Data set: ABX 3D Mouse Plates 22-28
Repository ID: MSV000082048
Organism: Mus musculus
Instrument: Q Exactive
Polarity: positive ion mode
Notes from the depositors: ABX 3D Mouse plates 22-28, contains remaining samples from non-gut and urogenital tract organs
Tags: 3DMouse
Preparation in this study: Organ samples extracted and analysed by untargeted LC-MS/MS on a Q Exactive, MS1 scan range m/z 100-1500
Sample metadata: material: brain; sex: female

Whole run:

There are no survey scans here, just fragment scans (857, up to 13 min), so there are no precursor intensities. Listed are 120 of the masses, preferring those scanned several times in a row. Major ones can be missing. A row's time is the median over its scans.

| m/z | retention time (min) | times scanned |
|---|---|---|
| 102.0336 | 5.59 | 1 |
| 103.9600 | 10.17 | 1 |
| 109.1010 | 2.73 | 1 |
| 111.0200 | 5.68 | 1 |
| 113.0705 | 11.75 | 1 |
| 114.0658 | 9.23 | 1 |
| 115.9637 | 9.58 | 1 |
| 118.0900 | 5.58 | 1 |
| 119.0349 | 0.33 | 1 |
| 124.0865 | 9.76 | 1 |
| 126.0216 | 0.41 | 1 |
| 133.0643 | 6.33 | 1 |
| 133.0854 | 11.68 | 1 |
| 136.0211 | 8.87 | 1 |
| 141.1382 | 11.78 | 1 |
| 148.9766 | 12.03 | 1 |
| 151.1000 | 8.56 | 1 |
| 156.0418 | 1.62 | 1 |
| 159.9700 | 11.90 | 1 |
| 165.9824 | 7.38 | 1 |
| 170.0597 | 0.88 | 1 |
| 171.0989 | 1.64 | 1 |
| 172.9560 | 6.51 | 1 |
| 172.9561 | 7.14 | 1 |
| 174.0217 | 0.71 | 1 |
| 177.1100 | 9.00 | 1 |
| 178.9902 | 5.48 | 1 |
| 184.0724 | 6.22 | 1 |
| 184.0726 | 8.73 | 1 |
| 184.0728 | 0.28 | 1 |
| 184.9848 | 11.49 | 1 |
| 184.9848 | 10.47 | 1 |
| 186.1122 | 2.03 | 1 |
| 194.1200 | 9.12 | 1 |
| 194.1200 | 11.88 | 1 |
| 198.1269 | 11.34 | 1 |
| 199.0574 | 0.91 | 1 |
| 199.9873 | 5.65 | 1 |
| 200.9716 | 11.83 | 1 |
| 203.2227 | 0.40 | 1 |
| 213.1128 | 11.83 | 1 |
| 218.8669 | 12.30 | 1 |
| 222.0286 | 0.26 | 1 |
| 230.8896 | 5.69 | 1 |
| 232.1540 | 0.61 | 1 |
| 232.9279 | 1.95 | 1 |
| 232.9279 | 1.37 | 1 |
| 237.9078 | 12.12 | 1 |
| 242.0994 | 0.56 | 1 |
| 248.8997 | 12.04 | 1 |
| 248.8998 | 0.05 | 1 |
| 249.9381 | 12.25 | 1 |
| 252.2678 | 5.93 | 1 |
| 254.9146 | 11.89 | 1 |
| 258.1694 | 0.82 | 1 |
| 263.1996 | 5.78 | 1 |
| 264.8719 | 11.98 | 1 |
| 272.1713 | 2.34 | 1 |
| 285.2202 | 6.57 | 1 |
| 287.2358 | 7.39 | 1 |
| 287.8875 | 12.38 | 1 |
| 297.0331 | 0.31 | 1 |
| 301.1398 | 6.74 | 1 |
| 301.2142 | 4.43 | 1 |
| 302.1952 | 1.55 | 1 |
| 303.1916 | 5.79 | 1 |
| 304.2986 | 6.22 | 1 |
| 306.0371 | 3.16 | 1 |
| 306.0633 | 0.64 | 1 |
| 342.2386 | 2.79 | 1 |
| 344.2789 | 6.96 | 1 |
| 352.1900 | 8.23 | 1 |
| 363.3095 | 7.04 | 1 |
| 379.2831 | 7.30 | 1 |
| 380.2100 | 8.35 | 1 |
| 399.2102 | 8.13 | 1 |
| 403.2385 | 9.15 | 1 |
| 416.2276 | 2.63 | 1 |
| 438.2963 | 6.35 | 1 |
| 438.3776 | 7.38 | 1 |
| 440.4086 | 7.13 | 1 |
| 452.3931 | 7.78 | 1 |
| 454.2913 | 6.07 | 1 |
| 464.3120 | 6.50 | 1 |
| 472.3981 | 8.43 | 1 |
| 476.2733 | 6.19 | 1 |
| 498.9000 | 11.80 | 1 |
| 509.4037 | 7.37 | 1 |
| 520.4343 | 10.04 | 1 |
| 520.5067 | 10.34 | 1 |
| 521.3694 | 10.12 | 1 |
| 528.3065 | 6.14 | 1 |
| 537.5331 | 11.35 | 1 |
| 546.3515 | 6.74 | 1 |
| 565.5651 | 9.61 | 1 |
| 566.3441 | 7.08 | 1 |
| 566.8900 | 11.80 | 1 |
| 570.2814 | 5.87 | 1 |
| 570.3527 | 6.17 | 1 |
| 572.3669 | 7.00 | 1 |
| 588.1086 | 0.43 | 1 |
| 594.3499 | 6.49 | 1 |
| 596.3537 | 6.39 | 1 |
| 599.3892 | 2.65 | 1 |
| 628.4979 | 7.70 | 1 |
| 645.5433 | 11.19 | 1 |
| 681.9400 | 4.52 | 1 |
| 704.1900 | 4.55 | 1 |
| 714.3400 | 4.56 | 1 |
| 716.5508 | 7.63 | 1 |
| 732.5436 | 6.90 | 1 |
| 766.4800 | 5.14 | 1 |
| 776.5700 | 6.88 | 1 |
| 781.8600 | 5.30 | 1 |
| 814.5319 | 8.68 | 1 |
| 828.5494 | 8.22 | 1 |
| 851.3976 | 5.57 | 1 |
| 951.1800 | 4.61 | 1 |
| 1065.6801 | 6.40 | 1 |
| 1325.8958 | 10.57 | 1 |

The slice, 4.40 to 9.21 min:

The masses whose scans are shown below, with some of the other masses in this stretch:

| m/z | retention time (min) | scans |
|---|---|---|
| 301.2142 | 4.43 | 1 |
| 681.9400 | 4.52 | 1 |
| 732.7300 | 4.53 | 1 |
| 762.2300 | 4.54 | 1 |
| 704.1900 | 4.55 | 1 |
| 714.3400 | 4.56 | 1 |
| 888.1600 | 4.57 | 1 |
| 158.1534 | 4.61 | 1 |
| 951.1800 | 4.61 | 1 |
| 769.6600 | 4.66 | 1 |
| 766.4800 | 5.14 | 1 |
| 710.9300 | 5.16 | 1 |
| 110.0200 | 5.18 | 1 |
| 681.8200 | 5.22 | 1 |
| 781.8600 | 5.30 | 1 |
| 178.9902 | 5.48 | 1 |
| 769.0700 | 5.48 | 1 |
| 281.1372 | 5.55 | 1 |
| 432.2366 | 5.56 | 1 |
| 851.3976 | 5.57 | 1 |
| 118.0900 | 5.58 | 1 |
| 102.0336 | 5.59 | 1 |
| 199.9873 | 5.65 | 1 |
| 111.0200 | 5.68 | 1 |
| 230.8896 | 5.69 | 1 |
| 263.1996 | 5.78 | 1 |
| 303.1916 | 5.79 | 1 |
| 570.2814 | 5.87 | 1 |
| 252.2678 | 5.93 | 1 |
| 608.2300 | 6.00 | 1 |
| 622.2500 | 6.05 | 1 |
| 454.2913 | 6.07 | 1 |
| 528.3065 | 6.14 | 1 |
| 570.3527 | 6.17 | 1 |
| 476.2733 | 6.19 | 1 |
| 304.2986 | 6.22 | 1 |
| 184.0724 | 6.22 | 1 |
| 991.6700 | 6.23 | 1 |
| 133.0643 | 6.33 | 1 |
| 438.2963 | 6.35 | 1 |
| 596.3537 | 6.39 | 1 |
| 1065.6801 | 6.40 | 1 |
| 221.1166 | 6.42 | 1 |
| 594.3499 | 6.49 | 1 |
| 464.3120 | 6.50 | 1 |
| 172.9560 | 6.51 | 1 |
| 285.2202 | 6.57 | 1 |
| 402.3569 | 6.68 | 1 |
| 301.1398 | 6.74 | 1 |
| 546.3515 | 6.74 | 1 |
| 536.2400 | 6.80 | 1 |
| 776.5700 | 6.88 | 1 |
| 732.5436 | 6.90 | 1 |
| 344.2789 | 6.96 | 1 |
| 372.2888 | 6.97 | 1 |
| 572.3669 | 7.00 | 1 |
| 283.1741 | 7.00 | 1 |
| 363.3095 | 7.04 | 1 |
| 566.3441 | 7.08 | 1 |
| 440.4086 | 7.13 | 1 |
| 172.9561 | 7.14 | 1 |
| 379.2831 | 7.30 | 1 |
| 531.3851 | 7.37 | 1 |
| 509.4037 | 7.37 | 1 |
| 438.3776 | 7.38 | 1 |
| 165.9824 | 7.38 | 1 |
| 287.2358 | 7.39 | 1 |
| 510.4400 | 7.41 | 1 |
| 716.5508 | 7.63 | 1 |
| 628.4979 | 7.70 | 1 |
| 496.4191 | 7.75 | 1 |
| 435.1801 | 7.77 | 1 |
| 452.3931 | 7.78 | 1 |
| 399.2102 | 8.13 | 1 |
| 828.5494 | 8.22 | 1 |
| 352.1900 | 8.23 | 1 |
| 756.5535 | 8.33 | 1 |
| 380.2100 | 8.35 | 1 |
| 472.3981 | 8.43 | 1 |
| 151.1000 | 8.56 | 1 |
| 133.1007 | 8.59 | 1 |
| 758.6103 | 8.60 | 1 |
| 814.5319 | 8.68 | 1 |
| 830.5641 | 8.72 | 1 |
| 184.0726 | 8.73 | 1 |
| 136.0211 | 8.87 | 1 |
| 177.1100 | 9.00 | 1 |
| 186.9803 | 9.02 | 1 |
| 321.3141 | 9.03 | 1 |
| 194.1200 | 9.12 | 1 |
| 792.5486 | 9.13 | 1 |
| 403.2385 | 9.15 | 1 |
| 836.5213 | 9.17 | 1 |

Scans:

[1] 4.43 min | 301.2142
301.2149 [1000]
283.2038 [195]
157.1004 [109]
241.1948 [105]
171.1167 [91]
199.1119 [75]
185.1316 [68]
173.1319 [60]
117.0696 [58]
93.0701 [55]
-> Ion formula probably C20H29O2+. Estimated probability 0.56.
Fragment ions: 301.2149 C20H29O2+ (precursor) | 241.1948 C18H25+ (C2H4O2 lost) | 199.1119 C14H15O+ | 185.1316 C14H17+ | 173.1319 C13H17+ | 171.1167 C13H15+ | 157.1004 C12H13+ | 117.0696 C9H9+ | 93.0701 C7H9+

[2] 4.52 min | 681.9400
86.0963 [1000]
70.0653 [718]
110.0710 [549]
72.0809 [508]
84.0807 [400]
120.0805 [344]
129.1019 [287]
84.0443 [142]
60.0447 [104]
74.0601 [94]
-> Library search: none. Formula: undetermined. Low-mass fragments fit 129.1019 C6H13N2O+, 120.0805 C8H10N+, 110.0710 C5H8N3+, 86.0963 C5H12N+, 84.0807 C5H10N+, 84.0443 C4H6NO+, 74.0601 C3H8NO+, 72.0809 C4H10N+, 70.0653 C4H8N+, 60.0447 C2H6NO+.

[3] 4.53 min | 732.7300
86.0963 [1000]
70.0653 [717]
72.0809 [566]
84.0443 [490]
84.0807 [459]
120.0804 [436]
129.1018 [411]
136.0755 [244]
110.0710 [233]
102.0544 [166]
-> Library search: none. Ranked ion formulas (unconfirmed): C47H94N3O2+ 0.15. Low-mass fragments fit 136.0755 C8H10NO+, 129.1018 C6H13N2O+, 120.0804 C8H10N+, 110.0710 C5H8N3+, 102.0544 C4H8NO2+, 86.0963 C5H12N+, 84.0807 C5H10N+, 84.0443 C4H6NO+, 72.0809 C4H10N+, 70.0653 C4H8N+.

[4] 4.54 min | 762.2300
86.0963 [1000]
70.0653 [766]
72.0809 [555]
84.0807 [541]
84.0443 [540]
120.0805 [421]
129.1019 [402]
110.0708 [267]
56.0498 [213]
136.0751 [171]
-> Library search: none. Formula: undetermined. Low-mass fragments fit 136.0751 C8H10NO+, 129.1019 C6H13N2O+, 120.0805 C8H10N+, 110.0708 C5H8N3+, 86.0963 C5H12N+, 84.0807 C5H10N+, 84.0443 C4H6NO+, 72.0809 C4H10N+, 70.0653 C4H8N+, 56.0498 C3H6N+.

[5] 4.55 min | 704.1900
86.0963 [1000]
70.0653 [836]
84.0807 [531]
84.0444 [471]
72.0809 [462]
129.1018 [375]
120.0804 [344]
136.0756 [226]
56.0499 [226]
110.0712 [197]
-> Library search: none. Ranked ion formulas (unconfirmed): C31H34N3O16+ 0.11. Low-mass fragments fit 136.0756 C8H10NO+, 129.1018 C6H13N2O+, 120.0804 C8H10N+, 110.0712 C5H8N3+, 86.0963 C5H12N+, 84.0807 C5H10N+, 84.0444 C4H6NO+, 72.0809 C4H10N+, 70.0653 C4H8N+, 56.0499 C3H6N+.

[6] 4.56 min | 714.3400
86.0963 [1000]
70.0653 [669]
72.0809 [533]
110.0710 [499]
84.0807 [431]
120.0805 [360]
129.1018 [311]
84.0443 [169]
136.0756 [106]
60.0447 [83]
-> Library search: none. Formula: undetermined. Low-mass fragments fit 136.0756 C8H10NO+, 129.1018 C6H13N2O+, 120.0805 C8H10N+, 110.0710 C5H8N3+, 86.0963 C5H12N+, 84.0807 C5H10N+, 84.0443 C4H6NO+, 72.0809 C4H10N+, 70.0653 C4H8N+, 60.0447 C2H6NO+.

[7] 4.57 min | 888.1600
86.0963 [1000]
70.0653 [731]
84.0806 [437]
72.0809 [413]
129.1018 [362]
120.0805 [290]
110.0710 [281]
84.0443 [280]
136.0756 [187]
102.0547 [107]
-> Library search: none. Formula: undetermined. Low-mass fragments fit 136.0756 C8H10NO+, 129.1018 C6H13N2O+, 120.0805 C8H10N+, 110.0710 C5H8N3+, 102.0547 C4H8NO2+, 86.0963 C5H12N+, 84.0806 C5H10N+, 84.0443 C4H6NO+, 72.0809 C4H10N+, 70.0653 C4H8N+.

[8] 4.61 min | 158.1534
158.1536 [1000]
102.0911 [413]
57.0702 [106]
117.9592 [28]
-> Likely formula C9H19NO ([M+H]+, ion C9H20NO+). Estimated probability 0.97.
Fragment ions: 158.1536 C9H20NO+ (precursor) | 102.0911 C5H12NO+ (C4H8 lost) | 57.0702 C4H9+

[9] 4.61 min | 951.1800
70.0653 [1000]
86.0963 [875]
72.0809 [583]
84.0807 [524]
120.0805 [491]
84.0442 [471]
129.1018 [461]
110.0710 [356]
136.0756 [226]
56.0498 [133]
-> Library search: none. Formula: undetermined. Low-mass fragments fit 136.0756 C8H10NO+, 129.1018 C6H13N2O+, 120.0805 C8H10N+, 110.0710 C5H8N3+, 86.0963 C5H12N+, 84.0807 C5H10N+, 84.0442 C4H6NO+, 72.0809 C4H10N+, 70.0653 C4H8N+, 56.0498 C3H6N+.

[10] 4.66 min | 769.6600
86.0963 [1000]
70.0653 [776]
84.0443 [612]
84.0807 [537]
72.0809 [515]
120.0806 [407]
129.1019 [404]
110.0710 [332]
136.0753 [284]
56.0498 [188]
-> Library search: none. Formula: undetermined. Low-mass fragments fit 136.0753 C8H10NO+, 129.1019 C6H13N2O+, 120.0806 C8H10N+, 110.0710 C5H8N3+, 86.0963 C5H12N+, 84.0807 C5H10N+, 84.0443 C4H6NO+, 72.0809 C4H10N+, 70.0653 C4H8N+, 56.0498 C3H6N+.

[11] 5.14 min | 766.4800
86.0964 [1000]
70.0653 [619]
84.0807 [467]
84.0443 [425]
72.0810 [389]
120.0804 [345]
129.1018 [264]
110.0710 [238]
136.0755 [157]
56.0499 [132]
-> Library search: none. Formula: undetermined. Low-mass fragments fit 136.0755 C8H10NO+, 129.1018 C6H13N2O+, 120.0804 C8H10N+, 110.0710 C5H8N3+, 86.0964 C5H12N+, 84.0807 C5H10N+, 84.0443 C4H6NO+, 72.0810 C4H10N+, 70.0653 C4H8N+, 56.0499 C3H6N+.

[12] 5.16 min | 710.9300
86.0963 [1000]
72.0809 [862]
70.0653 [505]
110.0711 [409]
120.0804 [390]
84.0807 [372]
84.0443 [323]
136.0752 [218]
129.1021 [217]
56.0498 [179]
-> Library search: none. Formula: undetermined. Low-mass fragments fit 136.0752 C8H10NO+, 129.1021 C6H13N2O+, 120.0804 C8H10N+, 110.0711 C5H8N3+, 86.0963 C5H12N+, 84.0807 C5H10N+, 84.0443 C4H6NO+, 72.0809 C4H10N+, 70.0653 C4H8N+, 56.0498 C3H6N+.

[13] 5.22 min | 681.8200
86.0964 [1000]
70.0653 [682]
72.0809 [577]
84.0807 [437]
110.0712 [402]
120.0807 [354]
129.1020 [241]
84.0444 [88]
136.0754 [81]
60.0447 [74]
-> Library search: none. Formula: undetermined. Low-mass fragments fit 136.0754 C8H10NO+, 129.1020 C6H13N2O+, 120.0807 C8H10N+, 110.0712 C5H8N3+, 86.0964 C5H12N+, 84.0807 C5H10N+, 84.0444 C4H6NO+, 72.0809 C4H10N+, 70.0653 C4H8N+, 60.0447 C2H6NO+.

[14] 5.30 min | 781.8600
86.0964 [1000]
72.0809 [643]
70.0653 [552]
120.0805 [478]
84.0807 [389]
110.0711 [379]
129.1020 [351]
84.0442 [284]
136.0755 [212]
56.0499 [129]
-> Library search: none. Formula: undetermined. Low-mass fragments fit 136.0755 C8H10NO+, 129.1020 C6H13N2O+, 120.0805 C8H10N+, 110.0711 C5H8N3+, 86.0964 C5H12N+, 84.0807 C5H10N+, 84.0442 C4H6NO+, 72.0809 C4H10N+, 70.0653 C4H8N+, 56.0499 C3H6N+.

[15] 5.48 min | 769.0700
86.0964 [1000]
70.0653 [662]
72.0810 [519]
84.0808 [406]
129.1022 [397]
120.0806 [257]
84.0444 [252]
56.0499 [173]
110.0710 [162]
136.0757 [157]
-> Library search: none. Formula: undetermined. Low-mass fragments fit 136.0757 C8H10NO+, 129.1022 C6H13N2O+, 120.0806 C8H10N+, 110.0710 C5H8N3+, 86.0964 C5H12N+, 84.0808 C5H10N+, 84.0444 C4H6NO+, 72.0810 C4H10N+, 70.0653 C4H8N+, 56.0499 C3H6N+.

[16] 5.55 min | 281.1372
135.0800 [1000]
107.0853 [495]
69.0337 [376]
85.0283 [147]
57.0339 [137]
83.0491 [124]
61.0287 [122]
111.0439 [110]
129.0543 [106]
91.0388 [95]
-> The ion is C15H21O5+. Estimated probability 1.00.
Fragment ions: 135.0800 C9H11O+ | 129.0543 C6H9O3+ | 111.0439 C6H7O2+ | 107.0853 C8H11+ | 91.0388 C3H7O3+ | 85.0283 C4H5O2+ | 83.0491 C5H7O+ | 69.0337 C4H5O+ | 61.0287 C2H5O2+ | 57.0339 C3H5O+
Structure candidates for C15H22O6 [M+H-H2O]+, most likely first: Cc1ccc(C2OC(CO)C(O)C(C(O)CO)O2)cc1C: 27% | Cc1ccc(C2OCC(O)C(C(O)C(O)CO)O2)cc1C: 9% | Cc1ccc(C2OCC(O)C(C(O)C(O)CO)O2)c(C)c1: 7% | something else: 57%

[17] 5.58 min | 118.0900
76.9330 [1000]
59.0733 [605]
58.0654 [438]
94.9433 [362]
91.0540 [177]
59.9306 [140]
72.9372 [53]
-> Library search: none. Formula: undetermined.

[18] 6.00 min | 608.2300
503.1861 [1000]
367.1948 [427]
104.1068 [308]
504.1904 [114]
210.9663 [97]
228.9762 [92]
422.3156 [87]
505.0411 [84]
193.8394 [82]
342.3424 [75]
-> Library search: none. Formula: undetermined. Low-mass fragments fit 104.1068 C5H14NO+.

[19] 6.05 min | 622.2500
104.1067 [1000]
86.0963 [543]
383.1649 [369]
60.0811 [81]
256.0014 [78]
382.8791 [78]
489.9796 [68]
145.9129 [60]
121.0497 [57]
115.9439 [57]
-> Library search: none. Formula: undetermined. Low-mass fragments fit 104.1067 C5H14NO+, 86.0963 C5H12N+, 60.0811 C3H10N+.

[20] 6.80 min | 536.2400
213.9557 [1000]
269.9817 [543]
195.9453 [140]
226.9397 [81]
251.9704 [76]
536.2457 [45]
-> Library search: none. Ranked ion formulas (unconfirmed): C22H44NNaO8PS+ 0.09.

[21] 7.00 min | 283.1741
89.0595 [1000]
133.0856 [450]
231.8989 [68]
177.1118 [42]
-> Likely Hexaethylene glycol, OCCOCCOCCOCCOCCOCCO (C12H26O7, [M+H]+). Estimated probability 0.86.
Fragment ions: 177.1118 C8H17O4+ | 133.0856 C6H13O3+ | 89.0595 C4H9O2+
Structure candidates for C12H26O7 [M+H]+, most likely first: Hexaethylene glycol, OCCOCCOCCOCCOCCOCCO: 86% | something else: 14%

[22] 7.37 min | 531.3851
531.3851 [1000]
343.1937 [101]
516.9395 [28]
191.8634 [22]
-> The ion is C27H56NaO8+. This ion alone may not settle the call.

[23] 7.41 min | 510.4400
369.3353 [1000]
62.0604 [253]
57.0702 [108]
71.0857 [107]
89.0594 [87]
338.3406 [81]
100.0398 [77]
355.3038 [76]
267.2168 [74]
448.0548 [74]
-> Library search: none. Formula: undetermined. Low-mass fragments fit 89.0594 C4H9O2+, 71.0857 C5H11+, 62.0604 C2H8NO+, 57.0702 C4H9+.

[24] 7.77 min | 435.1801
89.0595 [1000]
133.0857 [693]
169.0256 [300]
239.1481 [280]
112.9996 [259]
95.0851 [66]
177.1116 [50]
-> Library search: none. Ranked ion formulas (unconfirmed): C21H32NaO6S+ 0.37. Low-mass fragments fit 133.0857 C6H13O3+, 95.0851 C7H11+, 89.0595 C4H9O2+.

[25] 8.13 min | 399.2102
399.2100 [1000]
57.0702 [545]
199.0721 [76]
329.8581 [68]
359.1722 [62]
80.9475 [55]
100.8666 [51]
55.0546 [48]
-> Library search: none. Formula: undetermined. Low-mass fragments fit 57.0702 C4H9+, 55.0546 C4H7+.

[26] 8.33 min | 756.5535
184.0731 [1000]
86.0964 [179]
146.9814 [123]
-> Likely formula C42H78NO8P ([M+H]+, ion C42H79NO8P+). Estimated probability 0.96. Class: Glycerophospholipids.
Fragment ions: 184.0731 C5H15NO4P+ | 86.0964 C5H12N+

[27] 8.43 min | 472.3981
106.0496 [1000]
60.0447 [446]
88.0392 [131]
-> The ion is C27H54NO5+. Estimated probability 0.99.
Fragment ions: 106.0496 C3H8NO3+ | 88.0392 C3H6NO2+ | 60.0447 C2H6NO+

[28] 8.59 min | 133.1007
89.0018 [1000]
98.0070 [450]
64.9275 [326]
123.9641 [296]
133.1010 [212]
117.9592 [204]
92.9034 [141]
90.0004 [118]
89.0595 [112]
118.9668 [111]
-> Ion formula probably C10H13+. Some main peaks are unassigned, so the spectrum may be mixed.

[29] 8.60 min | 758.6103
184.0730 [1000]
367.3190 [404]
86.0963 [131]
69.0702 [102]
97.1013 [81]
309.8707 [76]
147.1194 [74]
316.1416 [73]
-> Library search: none. Ranked ion formulas (unconfirmed): C41H85NNaO9+ 0.15. Low-mass fragments fit 97.1013 C7H13+, 86.0963 C5H12N+, 69.0702 C5H9+.

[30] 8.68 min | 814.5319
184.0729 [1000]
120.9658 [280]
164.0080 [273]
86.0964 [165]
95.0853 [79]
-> The ion is C45H78NNaO8P+. Estimated probability 0.92. Class: Glycerophospholipids. This ion alone may not settle the call.
Fragment ions: 164.0080 C2H8NNaO4P+ | 95.0853 C7H11+ | 86.0964 C5H12N+

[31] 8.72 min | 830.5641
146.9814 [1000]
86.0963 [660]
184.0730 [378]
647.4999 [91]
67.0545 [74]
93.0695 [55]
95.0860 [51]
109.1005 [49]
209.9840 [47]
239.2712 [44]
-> Likely formula C46H82NO8P ([M+Na]+, ion C46H82NNaO8P+). Estimated probability 0.88. Class: Glycerophospholipids.
Fragment ions: 146.9814 C2H5NaO4P+ | 109.1005 C8H13+ | 95.0860 C7H11+ | 93.0695 C7H9+ | 86.0963 C5H12N+ | 67.0545 C5H7+

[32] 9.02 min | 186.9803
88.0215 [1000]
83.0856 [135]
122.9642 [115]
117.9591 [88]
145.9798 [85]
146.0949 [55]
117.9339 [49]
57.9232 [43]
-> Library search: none. Formula: undetermined. Mass differences fit CH2O2 + H2O to 122.9642.

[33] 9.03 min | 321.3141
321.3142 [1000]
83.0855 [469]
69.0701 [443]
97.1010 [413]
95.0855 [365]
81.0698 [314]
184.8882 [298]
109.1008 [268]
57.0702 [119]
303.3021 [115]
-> The ion is C22H41O+. Estimated probability 1.00. Class: Fatty Acyls.
Fragment ions: 321.3142 C22H41O+ (precursor) | 109.1008 C8H13+ | 97.1010 C7H13+ | 95.0855 C7H11+ | 83.0855 C6H11+ | 81.0698 C6H9+ | 69.0701 C5H9+ | 57.0702 C4H9+

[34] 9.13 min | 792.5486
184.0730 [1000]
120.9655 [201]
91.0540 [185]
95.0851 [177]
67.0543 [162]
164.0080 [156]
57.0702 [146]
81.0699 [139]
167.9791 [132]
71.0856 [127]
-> Ion formula probably C45H79NO8P+. Estimated probability 0.85.
Fragment ions: 184.0730 C5H15NO4P+ | 95.0851 C7H11+ | 91.0540 C7H7+ | 81.0699 C6H9+ | 71.0856 C5H11+ | 67.0543 C5H7+ | 57.0702 C4H9+

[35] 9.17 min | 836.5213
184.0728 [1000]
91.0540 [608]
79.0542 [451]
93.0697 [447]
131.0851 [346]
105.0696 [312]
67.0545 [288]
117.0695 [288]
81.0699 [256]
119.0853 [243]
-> The ion is C49H75NO8P+. Estimated probability 0.95. Class: Glycerophospholipids.
Fragment ions: 184.0728 C5H15NO4P+ | 131.0851 C10H11+ | 119.0853 C9H11+ | 117.0695 C9H9+ | 105.0696 C8H9+ | 93.0697 C7H9+ | 91.0540 C7H7+ | 81.0699 C6H9+ | 79.0542 C6H7+ | 67.0545 C5H7+

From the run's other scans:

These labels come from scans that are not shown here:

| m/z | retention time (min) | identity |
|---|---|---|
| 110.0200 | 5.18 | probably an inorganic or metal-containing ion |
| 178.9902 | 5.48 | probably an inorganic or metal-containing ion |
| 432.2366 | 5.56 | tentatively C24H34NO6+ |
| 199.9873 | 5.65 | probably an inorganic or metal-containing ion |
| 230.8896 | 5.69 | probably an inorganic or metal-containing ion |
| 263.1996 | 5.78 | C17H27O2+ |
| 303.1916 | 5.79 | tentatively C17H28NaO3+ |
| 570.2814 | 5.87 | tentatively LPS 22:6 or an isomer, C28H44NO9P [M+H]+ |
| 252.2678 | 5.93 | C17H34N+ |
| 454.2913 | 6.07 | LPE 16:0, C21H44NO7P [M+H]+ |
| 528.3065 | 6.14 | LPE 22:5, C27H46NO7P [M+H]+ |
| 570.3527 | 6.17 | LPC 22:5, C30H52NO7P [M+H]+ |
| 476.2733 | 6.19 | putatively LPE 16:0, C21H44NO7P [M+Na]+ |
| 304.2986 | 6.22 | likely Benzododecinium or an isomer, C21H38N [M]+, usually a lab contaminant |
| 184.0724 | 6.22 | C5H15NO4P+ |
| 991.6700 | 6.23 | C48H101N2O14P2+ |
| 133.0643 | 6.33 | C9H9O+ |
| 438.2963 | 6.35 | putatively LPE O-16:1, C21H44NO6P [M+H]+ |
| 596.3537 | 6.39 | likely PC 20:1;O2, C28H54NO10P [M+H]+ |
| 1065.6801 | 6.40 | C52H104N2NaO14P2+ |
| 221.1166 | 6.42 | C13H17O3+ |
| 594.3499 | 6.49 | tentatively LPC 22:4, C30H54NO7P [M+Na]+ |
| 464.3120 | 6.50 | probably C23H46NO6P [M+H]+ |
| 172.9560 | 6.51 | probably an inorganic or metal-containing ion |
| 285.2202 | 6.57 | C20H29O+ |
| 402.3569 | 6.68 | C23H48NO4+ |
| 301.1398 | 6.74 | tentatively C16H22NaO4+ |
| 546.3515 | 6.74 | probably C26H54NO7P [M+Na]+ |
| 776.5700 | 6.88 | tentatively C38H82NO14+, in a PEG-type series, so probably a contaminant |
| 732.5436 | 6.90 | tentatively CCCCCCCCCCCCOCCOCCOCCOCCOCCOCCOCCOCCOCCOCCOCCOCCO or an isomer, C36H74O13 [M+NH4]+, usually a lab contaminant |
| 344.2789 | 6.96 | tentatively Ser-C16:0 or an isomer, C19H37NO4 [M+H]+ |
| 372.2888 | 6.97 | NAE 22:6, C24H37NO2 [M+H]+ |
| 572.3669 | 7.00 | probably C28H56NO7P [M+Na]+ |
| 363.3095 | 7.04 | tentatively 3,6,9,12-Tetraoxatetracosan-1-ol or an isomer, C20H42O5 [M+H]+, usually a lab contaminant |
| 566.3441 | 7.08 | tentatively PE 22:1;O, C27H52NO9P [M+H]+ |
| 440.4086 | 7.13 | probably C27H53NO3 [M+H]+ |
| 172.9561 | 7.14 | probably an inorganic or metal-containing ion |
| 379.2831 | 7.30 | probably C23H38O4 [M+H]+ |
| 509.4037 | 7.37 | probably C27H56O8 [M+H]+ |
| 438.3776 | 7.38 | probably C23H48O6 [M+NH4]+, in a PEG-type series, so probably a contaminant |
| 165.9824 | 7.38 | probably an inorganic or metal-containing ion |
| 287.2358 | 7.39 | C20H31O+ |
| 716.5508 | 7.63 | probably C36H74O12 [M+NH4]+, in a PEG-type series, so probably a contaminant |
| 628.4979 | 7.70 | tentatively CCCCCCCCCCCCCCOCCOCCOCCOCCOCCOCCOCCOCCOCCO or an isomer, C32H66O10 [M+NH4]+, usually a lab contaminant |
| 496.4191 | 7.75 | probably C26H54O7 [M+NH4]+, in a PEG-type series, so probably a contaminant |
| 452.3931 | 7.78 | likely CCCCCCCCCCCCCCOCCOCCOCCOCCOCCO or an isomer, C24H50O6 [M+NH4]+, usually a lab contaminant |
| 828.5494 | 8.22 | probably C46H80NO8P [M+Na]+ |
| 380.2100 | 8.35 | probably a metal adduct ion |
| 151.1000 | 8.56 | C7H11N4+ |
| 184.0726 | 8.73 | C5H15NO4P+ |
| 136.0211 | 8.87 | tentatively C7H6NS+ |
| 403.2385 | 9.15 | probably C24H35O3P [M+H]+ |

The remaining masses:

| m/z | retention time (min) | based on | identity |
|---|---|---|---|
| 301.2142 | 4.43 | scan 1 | tentatively C20H29O2+ |
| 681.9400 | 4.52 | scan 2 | unknown |
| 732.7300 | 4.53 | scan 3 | unknown |
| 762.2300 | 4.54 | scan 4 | unknown |
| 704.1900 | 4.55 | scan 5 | unknown |
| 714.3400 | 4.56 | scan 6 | unknown |
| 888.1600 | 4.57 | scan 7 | unknown |
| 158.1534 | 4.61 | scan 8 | probably C9H19NO [M+H]+ |
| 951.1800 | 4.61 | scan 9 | unknown |
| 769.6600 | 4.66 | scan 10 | unknown |
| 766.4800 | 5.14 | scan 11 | unknown |
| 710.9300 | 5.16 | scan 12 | unknown |
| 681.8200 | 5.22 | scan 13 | unknown |
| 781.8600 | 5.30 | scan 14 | unknown |
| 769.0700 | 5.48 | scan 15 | unknown |
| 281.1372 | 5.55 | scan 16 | C15H21O5+ |
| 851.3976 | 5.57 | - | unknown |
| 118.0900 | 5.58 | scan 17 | unknown |
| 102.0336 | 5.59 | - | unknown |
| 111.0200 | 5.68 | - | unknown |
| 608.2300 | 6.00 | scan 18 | unknown |
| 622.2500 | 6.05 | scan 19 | unknown |
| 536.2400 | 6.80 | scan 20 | unknown |
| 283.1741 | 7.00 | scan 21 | likely Hexaethylene glycol, C12H26O7 [M+H]+, usually a lab contaminant |
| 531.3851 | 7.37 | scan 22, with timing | probably [M+Na]+ of the molecule that gives 509.4037 (C27H56O8) |
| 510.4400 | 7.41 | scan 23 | unknown |
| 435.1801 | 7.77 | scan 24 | unknown |
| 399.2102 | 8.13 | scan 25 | unknown |
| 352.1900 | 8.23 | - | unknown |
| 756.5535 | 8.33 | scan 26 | probably C42H78NO8P [M+H]+ |
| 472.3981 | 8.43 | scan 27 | C27H54NO5+ |
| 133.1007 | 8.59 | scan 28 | tentatively C10H13+ (the spectrum may be mixed) |
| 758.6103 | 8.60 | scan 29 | unknown |
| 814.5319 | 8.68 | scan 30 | probably C45H78NNaO8P+ |
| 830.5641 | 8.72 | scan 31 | probably C46H82NO8P [M+Na]+ |
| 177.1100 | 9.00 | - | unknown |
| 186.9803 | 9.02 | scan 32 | unknown |
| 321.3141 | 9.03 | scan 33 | C22H41O+ |
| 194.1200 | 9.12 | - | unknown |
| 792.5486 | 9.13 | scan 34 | tentatively C45H79NO8P+ |
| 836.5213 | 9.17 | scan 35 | C49H75NO8P+ |

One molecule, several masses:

- At 7.37 min, 2 masses probably come from one molecule, C27H56O8: 509.4037 [M+H]+ and 531.3851 [M+Na]+.